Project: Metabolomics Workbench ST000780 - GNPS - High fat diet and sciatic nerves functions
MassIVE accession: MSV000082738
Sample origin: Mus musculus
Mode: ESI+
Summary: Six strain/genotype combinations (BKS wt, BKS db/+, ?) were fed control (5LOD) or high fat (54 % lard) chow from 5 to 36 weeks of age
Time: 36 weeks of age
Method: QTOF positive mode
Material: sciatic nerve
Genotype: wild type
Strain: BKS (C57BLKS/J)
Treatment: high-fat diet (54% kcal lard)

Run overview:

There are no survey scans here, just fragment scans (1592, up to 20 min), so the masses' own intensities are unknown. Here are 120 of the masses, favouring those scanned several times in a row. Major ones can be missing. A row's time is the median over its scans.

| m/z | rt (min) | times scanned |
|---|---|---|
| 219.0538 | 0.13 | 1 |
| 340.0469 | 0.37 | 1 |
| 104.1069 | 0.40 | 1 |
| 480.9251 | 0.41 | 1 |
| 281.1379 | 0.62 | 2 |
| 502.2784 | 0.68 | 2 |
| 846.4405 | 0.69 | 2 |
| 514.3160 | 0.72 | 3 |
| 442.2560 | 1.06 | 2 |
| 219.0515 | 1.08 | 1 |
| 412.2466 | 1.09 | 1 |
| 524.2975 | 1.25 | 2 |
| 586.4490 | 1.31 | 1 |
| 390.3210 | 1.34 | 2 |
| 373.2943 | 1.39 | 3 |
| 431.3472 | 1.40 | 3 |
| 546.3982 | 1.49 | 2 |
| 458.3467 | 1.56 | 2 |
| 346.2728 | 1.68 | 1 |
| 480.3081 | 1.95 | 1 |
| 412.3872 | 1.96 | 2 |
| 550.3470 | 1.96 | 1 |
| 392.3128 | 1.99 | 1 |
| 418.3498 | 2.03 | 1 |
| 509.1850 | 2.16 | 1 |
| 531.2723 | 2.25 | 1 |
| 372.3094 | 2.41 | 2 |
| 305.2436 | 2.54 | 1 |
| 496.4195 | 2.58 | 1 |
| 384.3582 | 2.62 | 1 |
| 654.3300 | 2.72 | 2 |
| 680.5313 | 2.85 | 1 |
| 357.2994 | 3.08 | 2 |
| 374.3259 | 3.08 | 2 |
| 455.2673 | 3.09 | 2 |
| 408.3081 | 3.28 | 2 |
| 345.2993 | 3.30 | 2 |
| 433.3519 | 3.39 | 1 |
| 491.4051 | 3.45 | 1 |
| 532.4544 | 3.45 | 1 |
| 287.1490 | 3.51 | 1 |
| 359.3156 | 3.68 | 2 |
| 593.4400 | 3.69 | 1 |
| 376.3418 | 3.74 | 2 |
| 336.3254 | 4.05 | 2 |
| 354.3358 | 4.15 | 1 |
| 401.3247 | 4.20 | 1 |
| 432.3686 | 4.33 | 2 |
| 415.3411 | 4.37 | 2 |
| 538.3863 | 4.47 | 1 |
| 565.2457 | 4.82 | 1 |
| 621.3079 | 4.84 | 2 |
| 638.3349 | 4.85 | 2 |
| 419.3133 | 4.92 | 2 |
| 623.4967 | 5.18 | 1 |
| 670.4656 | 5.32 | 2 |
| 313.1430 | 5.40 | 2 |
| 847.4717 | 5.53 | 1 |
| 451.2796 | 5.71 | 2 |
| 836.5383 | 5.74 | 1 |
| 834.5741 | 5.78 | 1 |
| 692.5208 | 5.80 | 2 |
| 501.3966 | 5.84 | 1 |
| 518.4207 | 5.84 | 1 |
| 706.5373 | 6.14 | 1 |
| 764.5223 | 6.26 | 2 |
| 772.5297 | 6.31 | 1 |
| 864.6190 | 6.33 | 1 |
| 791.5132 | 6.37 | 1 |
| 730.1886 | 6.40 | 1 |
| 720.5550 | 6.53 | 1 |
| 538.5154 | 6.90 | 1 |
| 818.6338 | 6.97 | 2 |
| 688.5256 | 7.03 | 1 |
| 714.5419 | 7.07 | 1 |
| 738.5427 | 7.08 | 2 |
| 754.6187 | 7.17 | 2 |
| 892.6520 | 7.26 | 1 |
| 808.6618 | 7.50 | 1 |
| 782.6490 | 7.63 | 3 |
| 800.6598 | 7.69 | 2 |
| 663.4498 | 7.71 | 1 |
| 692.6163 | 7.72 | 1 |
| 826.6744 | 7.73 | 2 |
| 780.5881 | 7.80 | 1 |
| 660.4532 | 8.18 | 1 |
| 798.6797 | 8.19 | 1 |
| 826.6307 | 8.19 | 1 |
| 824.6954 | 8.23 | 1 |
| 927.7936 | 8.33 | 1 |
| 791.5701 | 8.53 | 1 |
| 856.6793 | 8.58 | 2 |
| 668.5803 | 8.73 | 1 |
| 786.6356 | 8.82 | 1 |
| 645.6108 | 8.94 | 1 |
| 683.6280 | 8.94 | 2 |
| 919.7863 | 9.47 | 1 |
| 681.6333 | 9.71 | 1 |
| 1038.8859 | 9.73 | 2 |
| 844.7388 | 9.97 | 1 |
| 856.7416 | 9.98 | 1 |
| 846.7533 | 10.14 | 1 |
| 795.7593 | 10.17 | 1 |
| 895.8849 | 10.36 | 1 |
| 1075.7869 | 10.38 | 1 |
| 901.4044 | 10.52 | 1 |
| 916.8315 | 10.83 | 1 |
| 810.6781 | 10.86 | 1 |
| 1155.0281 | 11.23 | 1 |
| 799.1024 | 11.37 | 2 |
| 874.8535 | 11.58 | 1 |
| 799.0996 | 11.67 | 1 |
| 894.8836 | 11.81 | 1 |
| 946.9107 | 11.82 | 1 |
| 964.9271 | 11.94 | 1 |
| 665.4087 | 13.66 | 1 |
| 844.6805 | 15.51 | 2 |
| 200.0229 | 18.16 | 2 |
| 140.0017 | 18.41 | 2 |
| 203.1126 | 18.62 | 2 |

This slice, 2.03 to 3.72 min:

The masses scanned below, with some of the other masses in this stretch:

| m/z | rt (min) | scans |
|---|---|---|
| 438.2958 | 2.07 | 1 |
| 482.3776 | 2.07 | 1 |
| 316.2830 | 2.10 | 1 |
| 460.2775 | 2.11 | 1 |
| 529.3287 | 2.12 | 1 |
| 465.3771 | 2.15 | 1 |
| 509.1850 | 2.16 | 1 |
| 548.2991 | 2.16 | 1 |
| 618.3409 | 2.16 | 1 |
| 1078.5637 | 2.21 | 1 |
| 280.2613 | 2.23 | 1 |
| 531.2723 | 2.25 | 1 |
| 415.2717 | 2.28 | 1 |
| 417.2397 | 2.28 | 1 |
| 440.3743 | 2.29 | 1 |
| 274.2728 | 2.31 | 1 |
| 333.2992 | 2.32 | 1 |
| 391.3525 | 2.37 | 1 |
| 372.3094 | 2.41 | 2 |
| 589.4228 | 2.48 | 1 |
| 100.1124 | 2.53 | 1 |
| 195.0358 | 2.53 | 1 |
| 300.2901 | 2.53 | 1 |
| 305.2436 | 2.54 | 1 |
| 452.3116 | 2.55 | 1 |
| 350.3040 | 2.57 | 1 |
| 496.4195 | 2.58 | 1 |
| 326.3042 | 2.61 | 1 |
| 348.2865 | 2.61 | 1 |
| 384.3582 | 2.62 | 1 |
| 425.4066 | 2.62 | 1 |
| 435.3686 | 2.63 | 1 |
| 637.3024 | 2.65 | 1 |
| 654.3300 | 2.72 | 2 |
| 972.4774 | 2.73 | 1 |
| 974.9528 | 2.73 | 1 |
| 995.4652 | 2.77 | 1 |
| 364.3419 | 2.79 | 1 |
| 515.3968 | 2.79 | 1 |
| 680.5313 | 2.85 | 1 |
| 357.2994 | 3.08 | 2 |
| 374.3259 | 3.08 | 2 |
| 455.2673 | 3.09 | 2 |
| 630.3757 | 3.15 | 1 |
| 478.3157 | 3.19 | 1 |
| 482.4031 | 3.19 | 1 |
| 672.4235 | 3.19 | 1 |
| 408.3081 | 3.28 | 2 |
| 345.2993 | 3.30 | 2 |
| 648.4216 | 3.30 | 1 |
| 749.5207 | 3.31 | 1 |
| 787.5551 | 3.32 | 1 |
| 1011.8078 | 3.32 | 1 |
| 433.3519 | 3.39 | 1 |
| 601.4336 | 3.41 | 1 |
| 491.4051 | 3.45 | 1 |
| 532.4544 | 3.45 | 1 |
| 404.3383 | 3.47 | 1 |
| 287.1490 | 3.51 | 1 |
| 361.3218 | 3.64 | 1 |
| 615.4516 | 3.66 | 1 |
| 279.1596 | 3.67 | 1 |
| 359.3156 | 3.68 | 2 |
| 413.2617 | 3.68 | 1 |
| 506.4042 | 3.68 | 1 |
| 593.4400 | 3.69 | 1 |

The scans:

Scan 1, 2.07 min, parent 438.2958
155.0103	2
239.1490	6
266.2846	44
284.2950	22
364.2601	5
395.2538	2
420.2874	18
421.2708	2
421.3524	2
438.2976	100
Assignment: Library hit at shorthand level: LPE O-16:1 | C21H44NO6P | [M+H]+. The chain is known only by its carbons and double bonds. Belongs to ether lysophosphatidylethanolamine.
Annotated peaks:
- 438.2976 C21H45NO6P+ precursor
- 420.2874 C21H43NO5P+ (loss of H2O)
- 364.2601 C18H39NO4P+ (loss of C3H6O2)
- 284.2950 C18H38NO+
- 266.2846 C18H36N+
- 155.0103 C3H8O5P+

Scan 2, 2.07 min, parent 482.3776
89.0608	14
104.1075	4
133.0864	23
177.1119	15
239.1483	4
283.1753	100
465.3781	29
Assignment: Small ions: 133.0864 C6H13O3+, 89.0608 C4H9O2+.

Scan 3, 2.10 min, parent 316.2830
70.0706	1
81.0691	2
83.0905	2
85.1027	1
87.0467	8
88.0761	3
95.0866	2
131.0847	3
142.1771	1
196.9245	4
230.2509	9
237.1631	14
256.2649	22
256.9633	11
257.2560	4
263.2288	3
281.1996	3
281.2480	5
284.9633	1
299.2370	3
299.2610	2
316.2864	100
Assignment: Losses from the precursor: H2O + NH3 to 281.2480. Small ions: 95.0866 C7H11+, 88.0761 C4H10NO+.

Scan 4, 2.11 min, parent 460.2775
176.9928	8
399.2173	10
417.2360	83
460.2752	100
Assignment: Elutes with scan 1, and together they fit one molecule, C21H44NO6P, as [M+H]+ there and [M+Na]+ here. Going by this scan only: Candidate ion formulas, none certain: C21H44NNaO6P+, score 0.13.

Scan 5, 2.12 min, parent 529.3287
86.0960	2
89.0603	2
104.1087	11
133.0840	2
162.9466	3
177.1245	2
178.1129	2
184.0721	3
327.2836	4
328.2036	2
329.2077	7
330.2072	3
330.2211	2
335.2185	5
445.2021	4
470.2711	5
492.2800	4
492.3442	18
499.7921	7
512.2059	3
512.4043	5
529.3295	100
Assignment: Small ions: 89.0603 C4H9O2+, 86.0960 C5H12N+.

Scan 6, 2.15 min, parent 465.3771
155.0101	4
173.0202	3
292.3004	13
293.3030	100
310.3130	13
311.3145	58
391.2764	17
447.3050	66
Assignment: Best ion formula, uncertain: C25H53O7+. Another ion of the same compound would help confirm this.

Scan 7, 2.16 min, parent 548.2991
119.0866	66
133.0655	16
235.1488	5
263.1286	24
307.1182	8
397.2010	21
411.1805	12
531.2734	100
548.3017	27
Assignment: Ion C33H42NO6+, likely [M+NH4]+ of C33H38O6; structure open. (p = 0.90).
Annotated peaks:
- 548.3017 C33H42NO6+ precursor
- 531.2734 C33H39O6+ (loss of NH3)
- 411.1805 C24H27O6+
- 397.2010 C24H29O5+
- 307.1182 C16H19O6+
- 263.1286 C15H19O4+
- 235.1488 C18H19+
- 133.0655 C9H9O+
- 119.0866 C9H11+

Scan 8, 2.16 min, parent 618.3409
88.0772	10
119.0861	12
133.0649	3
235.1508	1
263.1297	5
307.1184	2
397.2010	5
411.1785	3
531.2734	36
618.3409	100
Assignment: Candidate ion formulas, none certain: C37H48NO7+, score 0.20. Small ions: 119.0861 C9H11+.

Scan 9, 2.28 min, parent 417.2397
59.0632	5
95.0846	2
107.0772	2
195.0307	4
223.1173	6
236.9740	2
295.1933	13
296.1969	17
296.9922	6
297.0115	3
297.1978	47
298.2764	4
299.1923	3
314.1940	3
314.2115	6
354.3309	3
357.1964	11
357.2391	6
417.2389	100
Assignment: Best ion formula, uncertain: C23H38KO4+. Another ion of the same compound would help confirm this. (p = 0.90).
Annotated peaks:
- 417.2389 C23H38KO4+ precursor
- 297.1978 C19H30K+
- 296.1969 C17H28O4+•

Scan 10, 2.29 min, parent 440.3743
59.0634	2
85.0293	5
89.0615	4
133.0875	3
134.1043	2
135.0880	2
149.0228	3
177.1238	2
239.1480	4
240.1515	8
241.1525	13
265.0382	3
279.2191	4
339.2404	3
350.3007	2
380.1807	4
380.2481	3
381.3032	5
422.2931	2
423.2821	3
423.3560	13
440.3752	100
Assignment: Losses from the precursor: C3H9N to 381.3032. Small ions: 85.0293 C4H5O2+.

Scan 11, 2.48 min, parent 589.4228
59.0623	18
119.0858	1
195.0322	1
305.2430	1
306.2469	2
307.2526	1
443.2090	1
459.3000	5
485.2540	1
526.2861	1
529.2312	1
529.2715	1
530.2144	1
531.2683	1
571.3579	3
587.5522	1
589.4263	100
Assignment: Best ion formula, uncertain: C30H62NaO9+. Another ion of the same compound would help confirm this.

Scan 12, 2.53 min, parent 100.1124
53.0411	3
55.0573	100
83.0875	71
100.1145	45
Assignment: Composition C6H14N+; not identified further.

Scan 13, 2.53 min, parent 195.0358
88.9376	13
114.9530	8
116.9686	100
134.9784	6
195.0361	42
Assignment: Likely inorganic or metal-containing ion. (p = 0.80)

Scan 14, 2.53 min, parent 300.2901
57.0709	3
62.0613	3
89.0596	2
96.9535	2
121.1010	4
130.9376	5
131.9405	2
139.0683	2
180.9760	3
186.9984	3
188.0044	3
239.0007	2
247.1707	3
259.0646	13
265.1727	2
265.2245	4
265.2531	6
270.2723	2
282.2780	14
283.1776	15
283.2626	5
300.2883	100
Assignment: Composition C18H38NO2+; not identified further.

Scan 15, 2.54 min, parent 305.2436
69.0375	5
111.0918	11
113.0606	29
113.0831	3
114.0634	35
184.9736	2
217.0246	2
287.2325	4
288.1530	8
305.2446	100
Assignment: Composition C18H34NaO2+; not identified further. Another ion of the same compound would help confirm this.

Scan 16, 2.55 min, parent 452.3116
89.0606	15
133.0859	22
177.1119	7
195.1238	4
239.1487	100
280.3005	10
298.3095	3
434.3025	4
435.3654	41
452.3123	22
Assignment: Best ion formula, uncertain: C22H47NO6P+. A better scan would help confirm this.

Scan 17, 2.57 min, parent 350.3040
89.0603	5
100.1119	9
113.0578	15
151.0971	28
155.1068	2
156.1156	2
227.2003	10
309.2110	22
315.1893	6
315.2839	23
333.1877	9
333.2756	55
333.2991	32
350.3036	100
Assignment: Best ion formula, uncertain: C22H40NO2+.

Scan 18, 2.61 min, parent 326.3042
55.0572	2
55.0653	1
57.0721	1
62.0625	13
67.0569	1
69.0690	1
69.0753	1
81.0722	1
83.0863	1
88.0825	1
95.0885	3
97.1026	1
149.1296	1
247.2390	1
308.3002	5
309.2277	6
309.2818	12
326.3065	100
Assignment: Composition C20H40NO2+; not identified further. A better scan would help confirm this.

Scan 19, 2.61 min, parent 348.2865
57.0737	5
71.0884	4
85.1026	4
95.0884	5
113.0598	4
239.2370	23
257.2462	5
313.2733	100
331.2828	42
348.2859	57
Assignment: A weak lead: NAE 18:1, C20H39NO2, [M+Na]+. Another ion of the same compound would help confirm this. (p = 0.66).
Annotated peaks:
- 348.2859 C20H39NNaO2+ precursor
- 257.2462 C16H33O2+ (loss of C4H6NNa)
- 239.2370 C16H31O+
- 113.0598 C6H9O2+

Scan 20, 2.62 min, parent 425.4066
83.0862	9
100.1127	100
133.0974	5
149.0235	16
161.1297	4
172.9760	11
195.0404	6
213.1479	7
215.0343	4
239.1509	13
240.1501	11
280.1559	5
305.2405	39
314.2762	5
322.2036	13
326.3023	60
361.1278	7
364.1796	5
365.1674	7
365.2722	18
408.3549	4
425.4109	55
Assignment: Best ion formula, uncertain: C26H53N2O2+. A better scan would help confirm this.

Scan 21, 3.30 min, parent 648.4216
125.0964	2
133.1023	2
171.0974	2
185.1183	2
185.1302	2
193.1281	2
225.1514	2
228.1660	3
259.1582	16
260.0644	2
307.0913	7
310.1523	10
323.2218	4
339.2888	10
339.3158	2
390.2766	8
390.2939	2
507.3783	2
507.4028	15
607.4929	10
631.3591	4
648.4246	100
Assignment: Losses from the precursor: C2H8NO4P to 507.4028. Small ions: 133.1023 C10H13+.

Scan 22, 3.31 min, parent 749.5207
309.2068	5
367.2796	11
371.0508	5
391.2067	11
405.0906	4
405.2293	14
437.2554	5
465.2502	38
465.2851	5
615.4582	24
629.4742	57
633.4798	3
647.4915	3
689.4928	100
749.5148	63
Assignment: Candidate ion formulas, none certain: C42H74N2O7P+, score 0.10.

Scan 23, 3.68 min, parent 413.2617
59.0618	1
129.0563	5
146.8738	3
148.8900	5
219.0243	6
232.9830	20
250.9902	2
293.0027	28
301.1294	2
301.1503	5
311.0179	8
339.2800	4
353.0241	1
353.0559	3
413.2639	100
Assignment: Best ion formula, uncertain: C24H38NaO4+.

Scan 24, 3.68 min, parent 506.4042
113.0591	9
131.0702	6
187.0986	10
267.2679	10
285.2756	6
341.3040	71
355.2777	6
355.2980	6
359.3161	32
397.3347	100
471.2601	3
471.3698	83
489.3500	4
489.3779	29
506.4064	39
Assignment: Ion C27H56NO7+, likely [M+NH4]+ of C27H52O7; structure open. (p = 1.00). Class: Glycerolipids.
Annotated peaks:
- 506.4064 C27H56NO7+ precursor
- 489.3779 C27H53O7+ (loss of NH3)
- 471.3698 C27H51O6+ (loss of H2O + NH3)
- 359.3161 C21H43O4+
- 341.3040 C21H41O3+
- 267.2679 C18H35O+
- 187.0986 C12H13NO+•
- 131.0702 C6H11O3+
- 113.0591 C6H9O2+

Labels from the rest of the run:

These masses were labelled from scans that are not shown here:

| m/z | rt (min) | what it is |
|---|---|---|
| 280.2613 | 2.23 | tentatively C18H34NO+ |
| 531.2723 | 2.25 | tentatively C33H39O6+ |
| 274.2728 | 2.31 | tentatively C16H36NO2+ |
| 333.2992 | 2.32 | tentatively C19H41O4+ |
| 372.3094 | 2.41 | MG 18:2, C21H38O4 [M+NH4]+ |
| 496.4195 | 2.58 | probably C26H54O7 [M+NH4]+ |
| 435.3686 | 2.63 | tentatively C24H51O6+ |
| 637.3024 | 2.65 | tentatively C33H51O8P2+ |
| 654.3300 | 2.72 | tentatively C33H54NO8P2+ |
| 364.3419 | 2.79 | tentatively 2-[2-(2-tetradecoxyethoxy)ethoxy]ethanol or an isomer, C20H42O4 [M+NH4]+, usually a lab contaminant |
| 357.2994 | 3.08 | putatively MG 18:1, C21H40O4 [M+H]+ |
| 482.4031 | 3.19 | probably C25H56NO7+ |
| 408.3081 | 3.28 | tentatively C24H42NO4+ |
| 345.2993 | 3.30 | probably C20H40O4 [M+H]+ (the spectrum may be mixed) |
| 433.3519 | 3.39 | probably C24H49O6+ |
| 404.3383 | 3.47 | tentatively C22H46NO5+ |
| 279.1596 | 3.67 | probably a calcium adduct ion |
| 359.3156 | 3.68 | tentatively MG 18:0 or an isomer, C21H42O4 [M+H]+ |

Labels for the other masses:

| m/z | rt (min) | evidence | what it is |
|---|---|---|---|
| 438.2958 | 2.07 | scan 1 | putatively LPE O-16:1, C21H44NO6P [M+H]+ |
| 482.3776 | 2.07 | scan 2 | unlabelled |
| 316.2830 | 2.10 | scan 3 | unlabelled |
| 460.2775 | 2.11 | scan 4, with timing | probably [M+Na]+ of the molecule that gives 438.2958 (putatively LPE O-16:1) |
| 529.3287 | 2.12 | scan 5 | unlabelled |
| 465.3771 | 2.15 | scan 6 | tentatively C25H53O7+ |
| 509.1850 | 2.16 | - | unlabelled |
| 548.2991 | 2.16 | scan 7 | probably C33H38O6 [M+NH4]+ |
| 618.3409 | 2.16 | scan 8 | unlabelled |
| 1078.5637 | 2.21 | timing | probably [2M+NH4]+ of the molecule that gives 548.2991 (C33H38O6) |
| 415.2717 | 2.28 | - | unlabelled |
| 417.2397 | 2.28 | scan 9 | tentatively C23H38KO4+ |
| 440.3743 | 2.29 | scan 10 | unlabelled |
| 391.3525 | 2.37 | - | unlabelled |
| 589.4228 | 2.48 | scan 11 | tentatively C30H62NaO9+ |
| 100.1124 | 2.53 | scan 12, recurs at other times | probably C6H14N+ (perhaps background, or a peak's tail) |
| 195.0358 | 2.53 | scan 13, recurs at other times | probably an inorganic or metal-containing ion (perhaps background, or a peak's tail) |
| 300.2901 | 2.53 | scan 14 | probably C18H38NO2+ |
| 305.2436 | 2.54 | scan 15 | probably C18H34NaO2+ |
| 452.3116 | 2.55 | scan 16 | tentatively C22H47NO6P+ |
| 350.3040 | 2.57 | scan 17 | tentatively C22H40NO2+ |
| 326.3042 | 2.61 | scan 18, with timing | probably [M+H]+ of the molecule that gives 348.2865 (tentatively NAE 18:1) |
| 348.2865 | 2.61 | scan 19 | tentatively NAE 18:1, C20H39NO2 [M+Na]+ |
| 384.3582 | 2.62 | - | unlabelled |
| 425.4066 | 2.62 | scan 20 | tentatively C26H53N2O2+ |
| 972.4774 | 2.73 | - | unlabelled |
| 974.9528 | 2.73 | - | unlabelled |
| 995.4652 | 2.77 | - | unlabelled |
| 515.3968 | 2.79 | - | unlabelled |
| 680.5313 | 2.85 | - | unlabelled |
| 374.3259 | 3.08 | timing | probably [M+NH4]+ of the molecule that gives 357.2994 (putatively MG 18:1) |
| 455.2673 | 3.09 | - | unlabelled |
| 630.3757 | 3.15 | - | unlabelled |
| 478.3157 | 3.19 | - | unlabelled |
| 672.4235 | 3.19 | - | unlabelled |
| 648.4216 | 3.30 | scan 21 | unlabelled |
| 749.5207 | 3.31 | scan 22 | unlabelled |
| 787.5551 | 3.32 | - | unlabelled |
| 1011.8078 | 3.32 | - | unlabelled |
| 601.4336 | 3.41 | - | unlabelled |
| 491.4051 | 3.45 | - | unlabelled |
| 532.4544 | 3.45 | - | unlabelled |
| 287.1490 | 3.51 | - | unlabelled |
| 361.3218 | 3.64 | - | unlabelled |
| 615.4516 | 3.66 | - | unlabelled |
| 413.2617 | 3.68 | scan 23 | tentatively C24H38NaO4+ |
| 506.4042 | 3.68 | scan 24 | probably C27H52O7 [M+NH4]+ |
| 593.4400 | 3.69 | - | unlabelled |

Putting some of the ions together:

- At 2.07 min, 2 masses probably come from one molecule, putatively LPE O-16:1 (C21H44NO6P): 438.2958 [M+H]+ and 460.2775 [M+Na]+.
- At 2.16 min, 2 masses probably come from one molecule, C33H38O6: 548.2991 [M+NH4]+ and 1078.5637 [2M+NH4]+.
- At 2.61 min, 2 masses probably come from one molecule, tentatively NAE 18:1 (C20H39NO2): 348.2865 [M+Na]+ and 326.3042 [M+H]+.
- At 3.08 min, 2 masses probably come from one molecule, putatively MG 18:1 (C21H40O4): 357.2994 [M+H]+ and 374.3259 [M+NH4]+.